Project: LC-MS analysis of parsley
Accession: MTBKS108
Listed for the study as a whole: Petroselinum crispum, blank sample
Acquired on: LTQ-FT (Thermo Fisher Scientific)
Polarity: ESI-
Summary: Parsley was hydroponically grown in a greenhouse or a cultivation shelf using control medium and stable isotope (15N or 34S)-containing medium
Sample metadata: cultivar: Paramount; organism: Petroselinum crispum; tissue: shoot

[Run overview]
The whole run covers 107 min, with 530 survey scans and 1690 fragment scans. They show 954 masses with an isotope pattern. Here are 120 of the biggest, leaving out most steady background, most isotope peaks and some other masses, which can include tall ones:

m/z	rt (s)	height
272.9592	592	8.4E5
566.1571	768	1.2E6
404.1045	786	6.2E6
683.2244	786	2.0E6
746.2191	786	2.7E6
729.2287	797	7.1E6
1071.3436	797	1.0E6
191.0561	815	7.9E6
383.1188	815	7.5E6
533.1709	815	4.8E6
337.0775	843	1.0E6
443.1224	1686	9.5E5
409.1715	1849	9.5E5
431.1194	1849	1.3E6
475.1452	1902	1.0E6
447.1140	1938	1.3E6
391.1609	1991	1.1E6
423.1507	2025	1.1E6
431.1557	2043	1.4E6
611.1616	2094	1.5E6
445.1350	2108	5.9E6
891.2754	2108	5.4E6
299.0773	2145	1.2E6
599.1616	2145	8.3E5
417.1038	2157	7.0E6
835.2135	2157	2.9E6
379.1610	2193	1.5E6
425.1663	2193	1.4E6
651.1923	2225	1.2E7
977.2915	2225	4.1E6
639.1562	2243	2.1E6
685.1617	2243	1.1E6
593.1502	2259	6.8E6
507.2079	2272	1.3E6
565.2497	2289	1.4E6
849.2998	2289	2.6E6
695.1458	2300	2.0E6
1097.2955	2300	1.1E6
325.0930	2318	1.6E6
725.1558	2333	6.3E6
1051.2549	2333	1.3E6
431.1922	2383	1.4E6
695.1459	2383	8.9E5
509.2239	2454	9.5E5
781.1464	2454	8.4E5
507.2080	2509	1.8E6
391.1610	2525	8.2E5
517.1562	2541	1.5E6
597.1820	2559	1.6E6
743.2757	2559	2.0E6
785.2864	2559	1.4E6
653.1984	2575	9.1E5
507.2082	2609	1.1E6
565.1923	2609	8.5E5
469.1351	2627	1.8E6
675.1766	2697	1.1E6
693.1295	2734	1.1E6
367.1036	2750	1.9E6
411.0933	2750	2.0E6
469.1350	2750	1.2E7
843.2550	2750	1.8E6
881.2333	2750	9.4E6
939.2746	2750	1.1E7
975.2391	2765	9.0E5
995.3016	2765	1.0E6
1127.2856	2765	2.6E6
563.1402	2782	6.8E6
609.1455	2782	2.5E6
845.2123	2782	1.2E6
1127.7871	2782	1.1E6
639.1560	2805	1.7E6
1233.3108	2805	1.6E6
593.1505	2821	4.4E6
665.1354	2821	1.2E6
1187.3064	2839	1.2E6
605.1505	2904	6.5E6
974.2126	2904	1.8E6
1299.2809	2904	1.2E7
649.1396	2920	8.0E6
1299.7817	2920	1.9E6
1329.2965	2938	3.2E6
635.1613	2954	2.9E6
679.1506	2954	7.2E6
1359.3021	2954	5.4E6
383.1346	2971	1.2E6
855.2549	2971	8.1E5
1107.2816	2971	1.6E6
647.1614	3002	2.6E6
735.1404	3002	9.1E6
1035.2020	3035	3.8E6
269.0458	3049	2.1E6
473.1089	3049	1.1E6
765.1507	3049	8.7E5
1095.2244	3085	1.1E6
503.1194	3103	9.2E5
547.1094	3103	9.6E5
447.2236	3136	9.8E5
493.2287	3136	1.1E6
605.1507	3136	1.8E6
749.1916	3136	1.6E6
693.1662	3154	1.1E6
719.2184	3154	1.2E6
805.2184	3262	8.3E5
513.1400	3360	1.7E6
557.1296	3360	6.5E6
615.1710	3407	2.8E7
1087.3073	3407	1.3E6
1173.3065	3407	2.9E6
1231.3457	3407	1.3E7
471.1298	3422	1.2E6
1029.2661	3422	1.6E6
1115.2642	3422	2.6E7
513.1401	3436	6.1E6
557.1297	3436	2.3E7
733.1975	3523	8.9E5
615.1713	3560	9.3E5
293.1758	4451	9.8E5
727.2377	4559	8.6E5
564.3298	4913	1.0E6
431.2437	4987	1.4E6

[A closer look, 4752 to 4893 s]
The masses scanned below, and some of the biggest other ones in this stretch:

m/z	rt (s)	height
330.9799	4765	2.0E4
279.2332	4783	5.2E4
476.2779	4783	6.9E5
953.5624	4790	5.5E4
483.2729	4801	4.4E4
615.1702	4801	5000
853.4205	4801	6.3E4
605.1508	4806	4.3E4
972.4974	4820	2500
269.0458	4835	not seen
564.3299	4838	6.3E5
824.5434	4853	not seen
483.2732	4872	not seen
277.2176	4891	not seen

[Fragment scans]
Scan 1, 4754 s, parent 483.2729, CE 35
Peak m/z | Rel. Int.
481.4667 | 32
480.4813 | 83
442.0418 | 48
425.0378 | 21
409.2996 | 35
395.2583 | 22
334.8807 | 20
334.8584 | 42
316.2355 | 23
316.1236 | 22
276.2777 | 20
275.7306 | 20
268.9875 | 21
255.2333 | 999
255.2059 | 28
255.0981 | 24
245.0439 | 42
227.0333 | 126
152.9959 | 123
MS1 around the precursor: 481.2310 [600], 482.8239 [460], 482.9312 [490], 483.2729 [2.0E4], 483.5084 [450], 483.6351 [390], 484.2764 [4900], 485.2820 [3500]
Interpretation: Fragment formulas: 255.2333 C16H31O2-, 245.0439 C6H14O8P-, 227.0333 C6H12O7P-, 152.9959 C3H6O5P-. Level 3: LPG 16:0 | C22H45O9P | [M-H]-.

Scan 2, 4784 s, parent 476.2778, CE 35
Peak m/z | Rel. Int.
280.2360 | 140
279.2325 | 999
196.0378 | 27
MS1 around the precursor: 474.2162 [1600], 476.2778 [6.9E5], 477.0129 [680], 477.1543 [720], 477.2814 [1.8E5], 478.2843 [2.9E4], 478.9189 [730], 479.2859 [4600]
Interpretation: Ion C23H43NO7P-, likely [M-H]- of C23H44NO7P; structure open. Estimated probability 0.99. Class: Glycerophospholipids.

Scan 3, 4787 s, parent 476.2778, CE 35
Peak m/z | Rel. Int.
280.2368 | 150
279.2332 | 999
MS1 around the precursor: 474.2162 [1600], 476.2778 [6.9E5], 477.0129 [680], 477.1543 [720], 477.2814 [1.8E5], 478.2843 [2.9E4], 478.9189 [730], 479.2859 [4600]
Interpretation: Ion C23H43NO7P-, likely [M-H]- of C23H44NO7P; structure open. Estimated probability 0.99. Class: Glycerophospholipids.

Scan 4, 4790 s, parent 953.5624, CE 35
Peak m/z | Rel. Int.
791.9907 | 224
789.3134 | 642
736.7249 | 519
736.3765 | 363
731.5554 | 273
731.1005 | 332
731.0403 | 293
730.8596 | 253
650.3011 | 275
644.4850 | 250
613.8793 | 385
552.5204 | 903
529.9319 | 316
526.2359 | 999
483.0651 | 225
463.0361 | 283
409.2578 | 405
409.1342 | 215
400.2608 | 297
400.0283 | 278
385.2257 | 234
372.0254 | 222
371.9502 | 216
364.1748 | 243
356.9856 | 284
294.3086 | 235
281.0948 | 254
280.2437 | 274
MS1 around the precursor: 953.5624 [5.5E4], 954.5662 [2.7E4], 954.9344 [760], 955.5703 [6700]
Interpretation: The ion is C46H87N2O14P2-. This ion alone may not settle the call.

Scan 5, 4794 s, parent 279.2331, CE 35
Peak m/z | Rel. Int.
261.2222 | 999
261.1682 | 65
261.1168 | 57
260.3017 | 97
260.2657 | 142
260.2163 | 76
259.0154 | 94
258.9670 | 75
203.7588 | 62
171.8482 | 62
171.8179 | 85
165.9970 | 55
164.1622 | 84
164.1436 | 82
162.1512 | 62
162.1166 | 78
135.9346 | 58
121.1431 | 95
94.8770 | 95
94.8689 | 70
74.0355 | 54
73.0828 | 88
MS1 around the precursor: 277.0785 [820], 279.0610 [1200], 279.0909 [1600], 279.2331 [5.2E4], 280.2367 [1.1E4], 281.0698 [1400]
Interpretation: Elutes with scan 2, which has this ion among its fragments, so it may be a piece broken off in the ion source. Going by this scan only: Losses from the precursor: H2O to 261.2222. Best ion formula, uncertain: C18H31O2-. Estimated probability 0.77.

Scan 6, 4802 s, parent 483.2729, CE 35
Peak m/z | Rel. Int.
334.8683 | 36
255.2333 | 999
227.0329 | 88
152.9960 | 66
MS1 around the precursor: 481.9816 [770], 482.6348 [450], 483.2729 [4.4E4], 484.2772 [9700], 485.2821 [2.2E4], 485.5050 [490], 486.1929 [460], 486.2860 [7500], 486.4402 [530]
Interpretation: Peaks explained: 255.2333 C16H31O2-, 227.0329 C6H12O7P-, 152.9960 C3H6O5P-. Fragments are those of a lysophosphatidylglycerol. Mass fits LPG 16:0, C22H45O9P, as [M-H]-.

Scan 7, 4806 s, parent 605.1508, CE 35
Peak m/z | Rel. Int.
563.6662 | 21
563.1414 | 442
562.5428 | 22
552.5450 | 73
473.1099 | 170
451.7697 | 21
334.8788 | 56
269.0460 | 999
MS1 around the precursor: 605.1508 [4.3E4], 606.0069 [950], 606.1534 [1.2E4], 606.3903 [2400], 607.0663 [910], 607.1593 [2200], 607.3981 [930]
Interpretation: Losses from the precursor: C2H2O to 563.1414, C5H8O4 to 473.1099. Tentative formulas, best first: C28H29O15- 0.84. Top candidate: [M-H]- of C28H30O15. Assuming C28H29O15-: assigned ions: 563.1414 C26H27O14-, 473.1099 C23H21O11-, 269.0460 C15H9O5-.

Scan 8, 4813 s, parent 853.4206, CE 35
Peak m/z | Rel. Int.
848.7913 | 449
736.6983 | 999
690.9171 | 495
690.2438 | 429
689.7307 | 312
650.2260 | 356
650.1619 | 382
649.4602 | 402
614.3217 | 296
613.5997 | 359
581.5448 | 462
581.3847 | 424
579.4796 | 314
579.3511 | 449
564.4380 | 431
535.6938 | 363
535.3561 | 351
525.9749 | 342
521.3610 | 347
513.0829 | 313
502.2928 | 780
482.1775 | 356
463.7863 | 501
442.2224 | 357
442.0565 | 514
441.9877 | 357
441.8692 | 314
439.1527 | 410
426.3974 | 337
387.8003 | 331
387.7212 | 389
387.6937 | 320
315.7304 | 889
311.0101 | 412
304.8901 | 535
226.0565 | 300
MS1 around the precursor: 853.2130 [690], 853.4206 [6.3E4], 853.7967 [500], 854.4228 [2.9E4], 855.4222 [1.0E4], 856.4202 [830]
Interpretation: Best ion formula, uncertain: C43H65O17-. This scan alone may not settle the call. Much of the strong signal is not assigned to this ion.

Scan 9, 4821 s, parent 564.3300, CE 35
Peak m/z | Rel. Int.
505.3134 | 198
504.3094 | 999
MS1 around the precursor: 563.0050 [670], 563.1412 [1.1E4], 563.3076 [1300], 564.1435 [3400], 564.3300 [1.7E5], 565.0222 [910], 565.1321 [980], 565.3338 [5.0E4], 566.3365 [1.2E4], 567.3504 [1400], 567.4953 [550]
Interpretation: Losses from the precursor: C2H4O2 to 504.3094. Ion C27H51NO9P-, likely [M+HCOO]- of C26H50NO7P; structure open. Estimated probability 0.82. Class: Glycerophospholipids.

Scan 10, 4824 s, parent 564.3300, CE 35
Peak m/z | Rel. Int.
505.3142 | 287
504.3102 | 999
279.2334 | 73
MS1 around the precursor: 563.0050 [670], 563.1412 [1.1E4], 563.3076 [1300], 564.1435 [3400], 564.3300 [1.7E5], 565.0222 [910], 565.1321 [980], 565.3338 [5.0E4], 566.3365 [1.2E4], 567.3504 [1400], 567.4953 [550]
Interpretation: Losses from the precursor: C2H4O2 to 504.3102. Assigned ions: 504.3102 C25H47NO7P-, 279.2334 C18H31O2-. Ion C27H51NO9P-, likely [M+HCOO]- of C26H50NO7P; structure open. Estimated probability 0.82. Class: Glycerophospholipids.

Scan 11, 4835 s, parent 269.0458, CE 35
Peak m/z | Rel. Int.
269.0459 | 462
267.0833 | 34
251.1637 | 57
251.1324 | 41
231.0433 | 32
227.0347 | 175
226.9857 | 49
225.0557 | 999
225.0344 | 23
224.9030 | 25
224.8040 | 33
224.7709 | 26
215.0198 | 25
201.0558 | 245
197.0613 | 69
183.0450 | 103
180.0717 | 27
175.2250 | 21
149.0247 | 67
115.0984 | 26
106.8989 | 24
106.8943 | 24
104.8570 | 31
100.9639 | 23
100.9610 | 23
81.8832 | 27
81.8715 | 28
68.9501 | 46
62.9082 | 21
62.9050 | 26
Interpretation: Peaks explained: 227.0347 C13H7O4-, 225.0557 C14H9O3-, 197.0613 C13H9O2-, 183.0450 C12H7O2-, 149.0247 C8H5O3-. Ion C15H9O5-, likely [M-H]- of C15H10O5; structure open. Estimated probability 0.95.
Candidates for C15H10O5 [M-H]-, with the chance of each:
  3-(2,4-dihydroxyphenyl)-7-hydroxychromen-2-one, O=c1oc2cc(O)ccc2cc1-c1ccc(O)cc1O (in silico) 0.05
  Pelargonidin, [O-]c1cc2c(O)cc(O)cc2[o+]c1-c1ccc(O)cc1 0.05
  6,8-dihydroxy-3-(4-hydroxyphenyl)isochromen-1-one, O=c1oc(-c2ccc(O)cc2)cc2cc(O)cc(O)c12 0.04
  none of these 0.86

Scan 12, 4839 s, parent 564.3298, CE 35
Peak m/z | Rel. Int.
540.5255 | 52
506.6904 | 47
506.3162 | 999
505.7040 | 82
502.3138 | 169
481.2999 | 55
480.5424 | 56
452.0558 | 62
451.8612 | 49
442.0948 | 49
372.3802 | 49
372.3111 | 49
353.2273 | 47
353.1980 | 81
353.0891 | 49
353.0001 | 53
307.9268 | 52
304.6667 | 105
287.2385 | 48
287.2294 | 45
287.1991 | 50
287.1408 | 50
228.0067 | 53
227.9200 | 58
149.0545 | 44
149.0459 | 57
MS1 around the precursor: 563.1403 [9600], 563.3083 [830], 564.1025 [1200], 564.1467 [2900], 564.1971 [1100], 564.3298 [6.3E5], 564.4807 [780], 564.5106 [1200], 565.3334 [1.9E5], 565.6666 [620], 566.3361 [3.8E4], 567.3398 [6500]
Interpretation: The ion is C27H51NO9P-. This scan alone may not settle the call. Much of the strong signal is not assigned to this ion.

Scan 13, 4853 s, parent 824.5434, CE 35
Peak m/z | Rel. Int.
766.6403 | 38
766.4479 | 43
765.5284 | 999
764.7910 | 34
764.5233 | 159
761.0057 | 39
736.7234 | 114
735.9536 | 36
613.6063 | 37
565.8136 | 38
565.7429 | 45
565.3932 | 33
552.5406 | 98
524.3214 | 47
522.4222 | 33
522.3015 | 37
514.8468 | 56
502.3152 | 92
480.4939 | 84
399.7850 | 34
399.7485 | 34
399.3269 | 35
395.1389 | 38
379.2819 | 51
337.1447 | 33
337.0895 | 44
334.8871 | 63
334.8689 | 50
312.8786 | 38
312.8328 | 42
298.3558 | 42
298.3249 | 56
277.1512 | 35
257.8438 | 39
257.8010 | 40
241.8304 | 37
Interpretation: Losses from the precursor: C2H4O2 to 764.5233. Fragments: 764.5233 C43H75NO8P-, 502.3152 C22H49NO9P-. A weak lead: PE 38:5, C43H76NO8P, [M+CH3COO]-. Estimated probability 0.57.

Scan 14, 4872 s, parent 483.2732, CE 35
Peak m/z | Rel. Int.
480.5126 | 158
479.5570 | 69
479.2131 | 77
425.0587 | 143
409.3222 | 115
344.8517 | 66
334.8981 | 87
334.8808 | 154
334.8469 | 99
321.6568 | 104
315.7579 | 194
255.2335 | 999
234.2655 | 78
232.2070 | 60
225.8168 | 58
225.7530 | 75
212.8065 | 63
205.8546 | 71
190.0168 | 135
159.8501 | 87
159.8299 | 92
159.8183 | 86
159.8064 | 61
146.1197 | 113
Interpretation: Likely the lipid LPG 16:0 (C22H45O9P, [M-H]-). Much of the strong signal is not assigned to this ion.

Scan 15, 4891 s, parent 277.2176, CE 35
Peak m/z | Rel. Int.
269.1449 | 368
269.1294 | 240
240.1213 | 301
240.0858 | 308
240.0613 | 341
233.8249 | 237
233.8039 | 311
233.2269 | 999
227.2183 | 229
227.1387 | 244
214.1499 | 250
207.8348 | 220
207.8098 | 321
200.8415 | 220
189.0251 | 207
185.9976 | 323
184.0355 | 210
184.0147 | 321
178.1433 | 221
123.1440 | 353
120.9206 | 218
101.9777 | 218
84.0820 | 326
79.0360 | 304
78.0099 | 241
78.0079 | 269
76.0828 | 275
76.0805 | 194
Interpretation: Losses from the precursor: CO2 to 233.2269. Ion C18H29O2-, likely [M-H]- of C18H30O2; structure open. Much of the strong signal is not assigned to this ion.

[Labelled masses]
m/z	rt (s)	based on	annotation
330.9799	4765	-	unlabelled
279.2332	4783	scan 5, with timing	C18H31O2-, probably an in-source fragment of the molecule that gives 476.2779 (C23H44NO7P)
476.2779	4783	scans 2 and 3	probably C23H44NO7P [M-H]-
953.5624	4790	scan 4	probably C46H87N2O14P2-
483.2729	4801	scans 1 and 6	LPG 16:0, C22H45O9P [M-H]-
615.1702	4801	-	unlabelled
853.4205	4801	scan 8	tentatively C43H65O17- (the spectrum may be mixed)
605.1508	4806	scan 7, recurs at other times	unlabelled (perhaps background, or a peak's tail)
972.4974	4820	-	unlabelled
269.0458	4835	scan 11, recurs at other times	probably C15H10O5 [M-H]- (not in the survey scan, so doubtful) (perhaps background, or a peak's tail)
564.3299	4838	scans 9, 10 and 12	probably C26H50NO7P [M+HCOO]-
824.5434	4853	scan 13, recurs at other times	tentatively PE 38:5, C43H76NO8P [M+CH3COO]- (not in the survey scan, so doubtful) (perhaps background, or a peak's tail)
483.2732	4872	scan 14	likely LPG 16:0, C22H45O9P [M-H]- (the spectrum may be mixed) (not in the survey scan, so doubtful)
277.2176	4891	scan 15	probably C18H30O2 [M-H]- (the spectrum may be mixed) (not in the survey scan, so doubtful)

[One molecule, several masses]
- At 4783 s, 2 masses probably come from one molecule, C23H44NO7P: 476.2779 [M-H]- and 279.2332 fragment.